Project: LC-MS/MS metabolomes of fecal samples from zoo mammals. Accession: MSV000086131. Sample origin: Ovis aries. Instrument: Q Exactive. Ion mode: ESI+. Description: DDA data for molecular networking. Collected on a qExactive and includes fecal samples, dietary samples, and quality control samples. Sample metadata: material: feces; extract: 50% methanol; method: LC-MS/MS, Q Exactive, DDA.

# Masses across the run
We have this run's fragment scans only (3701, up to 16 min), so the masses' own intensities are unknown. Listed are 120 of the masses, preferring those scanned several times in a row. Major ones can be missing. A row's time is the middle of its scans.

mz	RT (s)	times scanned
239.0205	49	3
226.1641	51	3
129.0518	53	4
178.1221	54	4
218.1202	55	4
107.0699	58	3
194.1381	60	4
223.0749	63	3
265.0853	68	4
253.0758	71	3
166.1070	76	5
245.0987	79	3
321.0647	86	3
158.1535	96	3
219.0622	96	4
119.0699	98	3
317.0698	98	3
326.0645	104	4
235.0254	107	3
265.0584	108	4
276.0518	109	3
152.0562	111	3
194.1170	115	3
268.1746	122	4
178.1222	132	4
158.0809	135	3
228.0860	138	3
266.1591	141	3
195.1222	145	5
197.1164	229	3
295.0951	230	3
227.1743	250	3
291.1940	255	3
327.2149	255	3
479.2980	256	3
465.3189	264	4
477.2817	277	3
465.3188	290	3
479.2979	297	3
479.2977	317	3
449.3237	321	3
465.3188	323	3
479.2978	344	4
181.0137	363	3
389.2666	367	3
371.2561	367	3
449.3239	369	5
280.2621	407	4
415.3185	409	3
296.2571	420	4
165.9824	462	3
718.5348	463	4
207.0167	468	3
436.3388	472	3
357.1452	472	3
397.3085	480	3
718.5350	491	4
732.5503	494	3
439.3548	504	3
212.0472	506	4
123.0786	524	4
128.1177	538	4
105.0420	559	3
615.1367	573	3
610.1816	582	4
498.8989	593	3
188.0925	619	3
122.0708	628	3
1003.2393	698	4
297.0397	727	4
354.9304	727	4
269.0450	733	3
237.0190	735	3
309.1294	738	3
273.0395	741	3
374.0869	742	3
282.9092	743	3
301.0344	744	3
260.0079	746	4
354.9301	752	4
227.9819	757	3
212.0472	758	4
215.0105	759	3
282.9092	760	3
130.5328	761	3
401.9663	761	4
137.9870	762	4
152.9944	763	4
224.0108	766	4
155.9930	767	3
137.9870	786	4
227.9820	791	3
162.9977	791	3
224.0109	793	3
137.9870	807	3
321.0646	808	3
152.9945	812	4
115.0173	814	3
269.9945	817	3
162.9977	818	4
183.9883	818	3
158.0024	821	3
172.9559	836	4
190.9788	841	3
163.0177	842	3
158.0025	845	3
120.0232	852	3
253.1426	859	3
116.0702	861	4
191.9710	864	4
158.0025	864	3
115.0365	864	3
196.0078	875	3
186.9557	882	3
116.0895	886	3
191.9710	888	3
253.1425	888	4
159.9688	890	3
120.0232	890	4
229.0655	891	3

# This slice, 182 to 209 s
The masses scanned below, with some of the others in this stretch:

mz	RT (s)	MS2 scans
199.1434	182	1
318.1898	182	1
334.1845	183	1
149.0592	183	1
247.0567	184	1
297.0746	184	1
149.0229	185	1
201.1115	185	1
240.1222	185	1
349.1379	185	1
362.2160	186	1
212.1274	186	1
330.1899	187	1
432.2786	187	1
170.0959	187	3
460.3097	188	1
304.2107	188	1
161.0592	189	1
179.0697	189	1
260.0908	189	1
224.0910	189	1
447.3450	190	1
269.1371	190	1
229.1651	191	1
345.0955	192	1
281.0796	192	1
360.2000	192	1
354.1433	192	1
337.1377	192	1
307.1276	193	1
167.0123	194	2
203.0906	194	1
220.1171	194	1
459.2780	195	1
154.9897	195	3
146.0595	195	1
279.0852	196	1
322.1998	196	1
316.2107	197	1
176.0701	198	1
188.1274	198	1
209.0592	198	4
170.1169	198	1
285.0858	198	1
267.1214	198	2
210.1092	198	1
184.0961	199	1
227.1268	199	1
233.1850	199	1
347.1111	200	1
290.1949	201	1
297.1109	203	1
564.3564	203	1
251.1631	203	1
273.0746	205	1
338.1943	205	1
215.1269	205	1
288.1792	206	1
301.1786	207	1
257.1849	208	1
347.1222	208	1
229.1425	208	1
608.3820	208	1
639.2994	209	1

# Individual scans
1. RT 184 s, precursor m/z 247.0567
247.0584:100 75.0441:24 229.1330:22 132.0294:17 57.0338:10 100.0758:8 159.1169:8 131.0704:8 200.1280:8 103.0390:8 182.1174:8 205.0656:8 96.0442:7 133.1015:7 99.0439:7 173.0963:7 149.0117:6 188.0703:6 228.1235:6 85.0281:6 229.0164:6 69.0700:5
Tentative composition C11H12NaO5+. This ion alone may not settle the call.

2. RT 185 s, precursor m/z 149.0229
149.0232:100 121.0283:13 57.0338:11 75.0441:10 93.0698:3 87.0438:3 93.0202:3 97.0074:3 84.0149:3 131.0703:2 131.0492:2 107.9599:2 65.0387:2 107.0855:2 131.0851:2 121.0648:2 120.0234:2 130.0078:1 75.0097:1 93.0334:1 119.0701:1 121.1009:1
Tentative composition C8H5O3+.

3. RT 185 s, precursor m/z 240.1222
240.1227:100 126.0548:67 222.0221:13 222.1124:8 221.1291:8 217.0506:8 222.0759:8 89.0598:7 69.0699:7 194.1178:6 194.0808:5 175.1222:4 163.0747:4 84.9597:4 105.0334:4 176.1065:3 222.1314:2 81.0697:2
Ion C12H18NO4+, likely [M+H]+ of C12H17NO4; structure open. Confidence 0.79.
Ranked candidates for C12H17NO4 [M+H]+: 0.14 6-(4-hydroxy-2-methyl-6-oxo-1-pyridinyl)hexanoic acid, Cc1cc(O)cc(=O)n1CCCCCC(=O)O; 0.86 other
Annotated peaks: 69.0699 = C5H9+; 89.0598 = C4H9O2+; 105.0334 = C7H5O+; 126.0548 = C6H8NO2+; 163.0747 = C10H11O2+; 176.1065 = C11H14NO+; 194.0808 = C10H12NO3+; 194.1178 = C11H16NO2+; 222.1124 = C12H16NO3+; 240.1227 = C12H18NO4+ (precursor)

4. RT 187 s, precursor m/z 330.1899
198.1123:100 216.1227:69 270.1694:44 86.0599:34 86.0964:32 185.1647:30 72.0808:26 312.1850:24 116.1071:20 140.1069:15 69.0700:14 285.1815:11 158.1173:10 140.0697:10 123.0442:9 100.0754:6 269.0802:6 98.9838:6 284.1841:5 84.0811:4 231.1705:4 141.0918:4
Ion C16H28NO6+, likely [M+H]+ of C16H27NO6; structure open. Confidence 0.87.
Annotated peaks: 69.0700 = C5H9+; 72.0808 = C4H10N+; 84.0811 = C5H10N+; 86.0599 = C4H8NO+; 86.0964 = C5H12N+; 100.0754 = C5H10NO+; 116.1071 = C6H14NO+; 123.0442 = C7H7O2+; 140.0697 = C7H10NO2+; 140.1069 = C8H14NO+; 158.1173 = C8H16NO2+; 198.1123 = C10H16NO3+; 216.1227 = C10H18NO4+; 270.1694 = C14H24NO4+

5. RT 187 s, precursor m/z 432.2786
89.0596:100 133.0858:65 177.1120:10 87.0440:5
[M+NH4]+ of C18H38O10, probably Nonaethylene glycol, OCCOCCOCCOCCOCCOCCOCCOCCOCCO. Confidence 0.87. Class: Organooxygen compounds.
Ranked candidates for C18H38O10 [M+NH4]+: 0.87 Nonaethylene glycol, OCCOCCOCCOCCOCCOCCOCCOCCOCCO; 0.13 other
Annotated peaks: 87.0440 = C4H7O2+; 89.0596 = C4H9O2+ (piece *CCOCCO); 133.0858 = C6H13O3+ (piece *CCOCCOCCO); 177.1120 = C8H17O4+ (piece *CCOCCOCCOCCO)

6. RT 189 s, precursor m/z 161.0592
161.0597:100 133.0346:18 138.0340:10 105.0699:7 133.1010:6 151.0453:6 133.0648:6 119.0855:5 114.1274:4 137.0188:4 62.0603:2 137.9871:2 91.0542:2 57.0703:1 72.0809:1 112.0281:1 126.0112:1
Tentative composition C10H9O2+. A better scan would help confirm this.

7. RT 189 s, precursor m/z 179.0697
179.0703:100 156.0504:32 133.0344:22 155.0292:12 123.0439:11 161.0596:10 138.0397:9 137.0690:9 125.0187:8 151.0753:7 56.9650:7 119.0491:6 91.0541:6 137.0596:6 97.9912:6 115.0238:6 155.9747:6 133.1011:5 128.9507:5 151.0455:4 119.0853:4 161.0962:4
Composition C10H11O3+; not identified further. A better scan would help confirm this.

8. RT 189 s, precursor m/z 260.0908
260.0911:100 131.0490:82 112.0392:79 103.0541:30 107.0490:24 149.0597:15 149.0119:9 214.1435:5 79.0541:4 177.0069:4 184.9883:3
Composition C14H14NO4+; not identified further. Confidence 0.98.
Annotated peaks: 79.0541 = C6H7+; 103.0541 = C8H7+; 107.0490 = C7H7O+; 112.0392 = C5H6NO2+; 131.0490 = C9H7O+; 149.0597 = C9H9O2+; 260.0911 = C14H14NO4+ (precursor)

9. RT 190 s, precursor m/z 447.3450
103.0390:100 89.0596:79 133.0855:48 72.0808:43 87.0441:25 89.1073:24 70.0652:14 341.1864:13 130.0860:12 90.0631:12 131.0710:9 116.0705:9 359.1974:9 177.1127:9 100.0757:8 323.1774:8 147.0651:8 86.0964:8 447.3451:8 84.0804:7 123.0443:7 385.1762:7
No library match. No confident formula. Low-mass fragments fit 147.0651 C6H11O4+, 133.0855 C6H13O3+, 130.0860 C6H12NO2+, 123.0443 C7H7O2+, 116.0705 C5H10NO2+, 103.0390 C4H7O3+, 100.0757 C5H10NO+, 89.1073 C4H13N2+, 89.0596 C4H9O2+, 87.0441 C4H7O2+, 86.0964 C5H12N+, 84.0804 C5H10N+, 72.0808 C4H10N+, 70.0652 C4H8N+. Commonly read as 133.0855 (polyethylene glycol unit), 89.0596 (polyethylene glycol unit), though other structures fit.

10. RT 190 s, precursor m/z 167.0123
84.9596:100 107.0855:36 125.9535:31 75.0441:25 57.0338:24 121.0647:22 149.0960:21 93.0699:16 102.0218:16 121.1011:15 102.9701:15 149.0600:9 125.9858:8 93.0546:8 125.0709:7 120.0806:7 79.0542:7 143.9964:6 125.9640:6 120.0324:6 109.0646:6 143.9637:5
Likely inorganic or metal-containing ion. A better scan would help confirm this. Confidence 0.78.

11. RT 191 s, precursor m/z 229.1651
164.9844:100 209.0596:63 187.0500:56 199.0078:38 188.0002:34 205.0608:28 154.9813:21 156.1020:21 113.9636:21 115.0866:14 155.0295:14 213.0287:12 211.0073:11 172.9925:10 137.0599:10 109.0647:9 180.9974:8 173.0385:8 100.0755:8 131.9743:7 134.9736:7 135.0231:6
Tentative composition C10H21N4O2+. The call may need more than this one scan. Some main peaks are unassigned, so the spectrum may be mixed.

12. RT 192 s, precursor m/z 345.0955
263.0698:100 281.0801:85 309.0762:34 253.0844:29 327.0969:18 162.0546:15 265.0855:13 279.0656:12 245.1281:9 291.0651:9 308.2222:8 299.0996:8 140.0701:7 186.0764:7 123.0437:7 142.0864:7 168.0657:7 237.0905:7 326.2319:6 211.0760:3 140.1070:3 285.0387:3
Ion C18H17O7+, likely [M+H]+ of C18H16O7; structure open. Confidence 0.86.
Annotated peaks: 123.0437 = C7H7O2+; 237.0905 = C16H13O2+; 263.0698 = C17H11O3+; 265.0855 = C17H13O3+; 279.0656 = C17H11O4+; 281.0801 = C17H13O4+; 291.0651 = C18H11O4+; 309.0762 = C18H13O5+

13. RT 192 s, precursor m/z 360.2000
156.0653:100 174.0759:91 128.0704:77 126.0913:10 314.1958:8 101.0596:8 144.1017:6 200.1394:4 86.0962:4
Composition C17H30NO7+; not identified further. Confidence 0.97. Class: Carboxylic acids and derivatives.
Annotated peaks: 101.0596 = C5H9O2+; 126.0913 = C7H12NO+; 128.0704 = C6H10NO2+; 144.1017 = C7H14NO2+; 156.0653 = C7H10NO3+; 174.0759 = C7H12NO4+; 314.1958 = C16H28NO5+

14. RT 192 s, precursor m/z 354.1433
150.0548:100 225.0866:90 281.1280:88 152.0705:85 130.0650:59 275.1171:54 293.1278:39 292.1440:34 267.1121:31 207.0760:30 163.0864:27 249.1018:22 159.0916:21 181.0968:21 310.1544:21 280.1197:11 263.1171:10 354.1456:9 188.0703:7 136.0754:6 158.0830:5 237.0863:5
[M+H]+ of C19H19N3O4; a weak lead is Cc1ncc(CO)c(C2NC(C(=O)O)Cc3c2[nH]c2ccccc32)c1O or something close to it. Confidence 0.50.
Ranked candidates for C19H19N3O4 [M+H]+: 0.40 Cc1ncc(CO)c(C2NC(C(=O)O)Cc3c2[nH]c2ccccc32)c1O; 0.05 Cc1ncc(CO)c(C=NC(Cc2c[nH]c3ccccc23)C(=O)O)c1O; 0.04 O=C(O)C1=CC(=CC=NC(Cc2c[nH]c3ccccc23)C(=O)O)CCN1; 0.51 other
Annotated peaks: 130.0650 = C9H8N+; 136.0754 = C8H10NO+; 150.0548 = C8H8NO2+; 152.0705 = C8H10NO2+; 159.0916 = C10H11N2+; 163.0864 = C9H11N2O+; 181.0968 = C9H13N2O2+; 188.0703 = C11H10NO2+; 207.0760 = C10H11N2O3+; 225.0866 = C10H13N2O4+; 237.0863 = C11H13N2O4+; 249.1018 = C16H13N2O+; 263.1171 = C17H15N2O+; 267.1121 = C16H15N2O2+; 275.1171 = C18H15N2O+; 280.1197 = C17H16N2O2+•; 281.1280 = C17H17N2O2+; 292.1440 = C18H18N3O+; 293.1278 = C18H17N2O2+; 310.1544 = C18H20N3O2+; 354.1456 = C19H20N3O4+ (precursor)

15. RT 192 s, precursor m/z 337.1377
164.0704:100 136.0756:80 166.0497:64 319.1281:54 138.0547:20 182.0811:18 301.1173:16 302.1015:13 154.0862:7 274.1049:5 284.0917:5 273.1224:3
Composition C16H21N2O6+; not identified further. Confidence 0.98.
Annotated peaks: 136.0756 = C8H10NO+; 138.0547 = C7H8NO2+; 154.0862 = C8H12NO2+; 164.0704 = C9H10NO2+; 166.0497 = C8H8NO3+; 182.0811 = C9H12NO3+; 284.0917 = C16H14NO4+; 301.1173 = C16H17N2O4+; 302.1015 = C16H16NO5+; 319.1281 = C16H19N2O5+

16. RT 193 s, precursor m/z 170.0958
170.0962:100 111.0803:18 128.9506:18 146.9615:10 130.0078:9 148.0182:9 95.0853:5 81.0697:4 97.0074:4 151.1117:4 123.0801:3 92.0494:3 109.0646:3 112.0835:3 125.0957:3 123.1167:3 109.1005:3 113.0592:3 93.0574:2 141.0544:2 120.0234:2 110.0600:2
Tentative composition C12H12N+. A better scan would help confirm this.

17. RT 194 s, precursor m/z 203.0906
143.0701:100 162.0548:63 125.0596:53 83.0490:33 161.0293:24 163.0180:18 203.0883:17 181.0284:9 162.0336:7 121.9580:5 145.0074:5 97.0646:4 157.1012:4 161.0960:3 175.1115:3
Composition C9H15O5+; not identified further. This ion alone may not settle the call. Confidence 0.98.
Annotated peaks: 83.0490 = C5H7O+; 97.0646 = C6H9O+; 125.0596 = C7H9O2+; 143.0701 = C7H11O3+

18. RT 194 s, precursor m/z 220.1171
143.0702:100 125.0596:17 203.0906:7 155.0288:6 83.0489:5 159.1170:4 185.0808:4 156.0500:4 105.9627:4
Ion C9H18NO5+, likely [M+NH4]+ of C9H14O5; structure open. Confidence 0.97.
Annotated peaks: 83.0489 = C5H7O+; 125.0596 = C7H9O2+; 143.0702 = C7H11O3+; 185.0808 = C9H13O4+; 203.0906 = C9H15O5+

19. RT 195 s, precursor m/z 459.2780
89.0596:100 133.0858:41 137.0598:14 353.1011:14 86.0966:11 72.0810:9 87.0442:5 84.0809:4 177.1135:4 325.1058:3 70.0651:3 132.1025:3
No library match. No confident formula. Low-mass fragments fit 137.0598 C8H9O2+, 133.0858 C6H13O3+, 89.0596 C4H9O2+, 87.0442 C4H7O2+, 86.0966 C5H12N+, 72.0810 C4H10N+. Commonly read as 133.0858 (polyethylene glycol unit), 89.0596 (polyethylene glycol unit), though other structures fit.

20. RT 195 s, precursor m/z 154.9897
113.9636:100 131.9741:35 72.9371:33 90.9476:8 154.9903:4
Likely inorganic or metal-containing ion. Confidence 0.80.

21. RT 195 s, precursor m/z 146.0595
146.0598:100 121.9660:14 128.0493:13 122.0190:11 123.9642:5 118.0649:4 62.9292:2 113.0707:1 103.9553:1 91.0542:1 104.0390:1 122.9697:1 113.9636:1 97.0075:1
Tentative composition C9H8NO+. Possibly formed in the source.

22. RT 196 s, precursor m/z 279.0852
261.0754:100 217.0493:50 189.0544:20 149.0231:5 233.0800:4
Ion C14H15O6+, likely [M+H]+ of C14H14O6; structure open. Confidence 0.78.
Annotated peaks: 149.0231 = C8H5O3+; 189.0544 = C11H9O3+; 217.0493 = C12H9O4+; 233.0800 = C13H13O4+; 261.0754 = C14H13O5+

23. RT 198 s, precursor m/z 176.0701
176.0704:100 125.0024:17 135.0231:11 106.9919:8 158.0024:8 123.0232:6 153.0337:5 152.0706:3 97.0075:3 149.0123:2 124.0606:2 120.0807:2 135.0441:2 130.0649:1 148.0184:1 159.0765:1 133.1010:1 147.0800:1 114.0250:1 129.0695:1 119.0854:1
Composition C10H10NO2+; not identified further.

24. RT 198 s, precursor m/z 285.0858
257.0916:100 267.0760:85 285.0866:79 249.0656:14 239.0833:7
Composition C15H13N2O4+; not identified further. Confidence 1.00.
Annotated peaks: 249.0656 = C15H9N2O2+; 257.0916 = C14H13N2O3+; 267.0760 = C15H11N2O3+; 285.0866 = C15H13N2O4+ (precursor)

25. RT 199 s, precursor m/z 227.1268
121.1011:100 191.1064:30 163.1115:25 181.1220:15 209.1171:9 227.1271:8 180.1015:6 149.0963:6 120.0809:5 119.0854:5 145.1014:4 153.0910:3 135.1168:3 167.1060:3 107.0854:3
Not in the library, but it fragments like 2-Methyl-3-methoxy-4-phenylbutyric acid (COC(Cc1ccccc1)C(C)C(=O)O) offset by +18.0106 = +H2O. Ion formula C12H19O4+. The link is tentative.
Annotated peaks: 107.0854 = C8H11+; 119.0854 = C9H11+; 121.1011 = C9H13+; 135.1168 = C10H15+; 145.1014 = C11H13+; 149.0963 = C10H13O+; 163.1115 = C11H15O+; 167.1060 = C10H15O2+; 181.1220 = C11H17O2+; 191.1064 = C12H15O2+; 209.1171 = C12H17O3+; 227.1271 = C12H19O4+ (precursor)

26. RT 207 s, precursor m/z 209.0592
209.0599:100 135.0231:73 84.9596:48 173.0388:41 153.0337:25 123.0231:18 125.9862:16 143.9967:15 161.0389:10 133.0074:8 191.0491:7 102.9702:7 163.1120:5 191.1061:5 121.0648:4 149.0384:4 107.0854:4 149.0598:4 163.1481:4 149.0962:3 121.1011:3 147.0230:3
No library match. No confident formula. Mass differences fit 2 H2O to 173.0388. Low-mass fragments fit 121.0648 C8H9O+.

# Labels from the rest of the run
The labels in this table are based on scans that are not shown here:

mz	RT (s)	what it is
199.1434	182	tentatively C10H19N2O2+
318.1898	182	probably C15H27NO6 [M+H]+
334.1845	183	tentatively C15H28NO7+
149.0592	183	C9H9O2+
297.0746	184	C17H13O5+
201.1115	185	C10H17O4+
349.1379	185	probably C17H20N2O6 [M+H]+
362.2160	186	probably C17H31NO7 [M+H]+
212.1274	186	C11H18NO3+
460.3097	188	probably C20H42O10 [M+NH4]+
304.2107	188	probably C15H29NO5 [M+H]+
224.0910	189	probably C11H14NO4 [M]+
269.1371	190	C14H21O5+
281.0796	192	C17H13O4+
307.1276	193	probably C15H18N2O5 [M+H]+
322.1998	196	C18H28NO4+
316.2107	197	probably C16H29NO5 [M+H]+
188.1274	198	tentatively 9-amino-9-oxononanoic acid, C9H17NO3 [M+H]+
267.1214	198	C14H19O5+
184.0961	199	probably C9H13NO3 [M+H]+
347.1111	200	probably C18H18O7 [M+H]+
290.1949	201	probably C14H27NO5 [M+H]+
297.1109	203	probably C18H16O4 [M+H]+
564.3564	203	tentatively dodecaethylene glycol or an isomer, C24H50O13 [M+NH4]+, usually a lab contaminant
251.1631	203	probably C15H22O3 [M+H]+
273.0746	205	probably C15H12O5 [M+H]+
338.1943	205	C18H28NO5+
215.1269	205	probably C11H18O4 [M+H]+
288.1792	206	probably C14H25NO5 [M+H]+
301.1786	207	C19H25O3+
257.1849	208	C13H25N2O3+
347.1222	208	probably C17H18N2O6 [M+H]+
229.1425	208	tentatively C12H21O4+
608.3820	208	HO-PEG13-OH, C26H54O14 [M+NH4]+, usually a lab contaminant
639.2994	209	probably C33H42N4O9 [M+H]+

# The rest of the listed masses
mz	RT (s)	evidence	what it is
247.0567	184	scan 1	tentatively C11H12NaO5+
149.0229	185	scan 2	tentatively C8H5O3+
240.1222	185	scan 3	probably C12H17NO4 [M+H]+
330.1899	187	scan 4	probably C16H27NO6 [M+H]+
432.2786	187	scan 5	likely Nonaethylene glycol, C18H38O10 [M+NH4]+, usually a lab contaminant
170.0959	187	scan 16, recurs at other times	tentatively C12H12N+ (perhaps background, or a peak's tail)
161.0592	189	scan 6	tentatively C10H9O2+
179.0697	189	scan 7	probably C10H11O3+
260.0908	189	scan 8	C14H14NO4+
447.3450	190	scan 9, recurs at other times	not assigned (perhaps background, or a peak's tail)
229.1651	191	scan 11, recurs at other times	tentatively C10H21N4O2+ (the spectrum may be mixed) (perhaps background, or a peak's tail)
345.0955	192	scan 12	probably C18H16O7 [M+H]+
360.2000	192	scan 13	C17H30NO7+
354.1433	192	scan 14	tentatively Cc1ncc(CO)c(C2NC(C(=O)O)Cc3c2[nH]c2ccccc32)c1O or an isomer, C19H19N3O4 [M+H]+
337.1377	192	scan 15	C16H21N2O6+
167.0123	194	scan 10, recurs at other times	probably an inorganic or metal-containing ion (perhaps background, or a peak's tail)
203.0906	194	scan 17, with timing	probably [M+H]+ of the molecule that gives 220.1171 (C9H14O5)
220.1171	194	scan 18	probably C9H14O5 [M+NH4]+
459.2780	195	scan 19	not assigned
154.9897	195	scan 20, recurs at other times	probably an inorganic or metal-containing ion (perhaps background, or a peak's tail)
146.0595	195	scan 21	tentatively C9H8NO+
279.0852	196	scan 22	probably C14H14O6 [M+H]+
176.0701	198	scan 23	probably C10H10NO2+
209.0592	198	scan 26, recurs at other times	not assigned (perhaps background, or a peak's tail)
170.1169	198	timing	probably [M+H-H2O]+ of the molecule that gives 188.1274 (tentatively 9-amino-9-oxononanoic acid)
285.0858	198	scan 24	C15H13N2O4+
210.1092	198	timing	probably [M+Na]+ of the molecule that gives 188.1274 (tentatively 9-amino-9-oxononanoic acid)
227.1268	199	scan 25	C12H19O4+
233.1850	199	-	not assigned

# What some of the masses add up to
- At 194 s, 2 masses probably come from one molecule, C9H14O5: 220.1171 [M+NH4]+ and 203.0906 [M+H]+.
- At 198 s, 3 masses probably come from one molecule, tentatively 9-amino-9-oxononanoic acid (C9H17NO3): 188.1274 [M+H]+, 210.1092 [M+Na]+ and 170.1169 [M+H-H2O]+.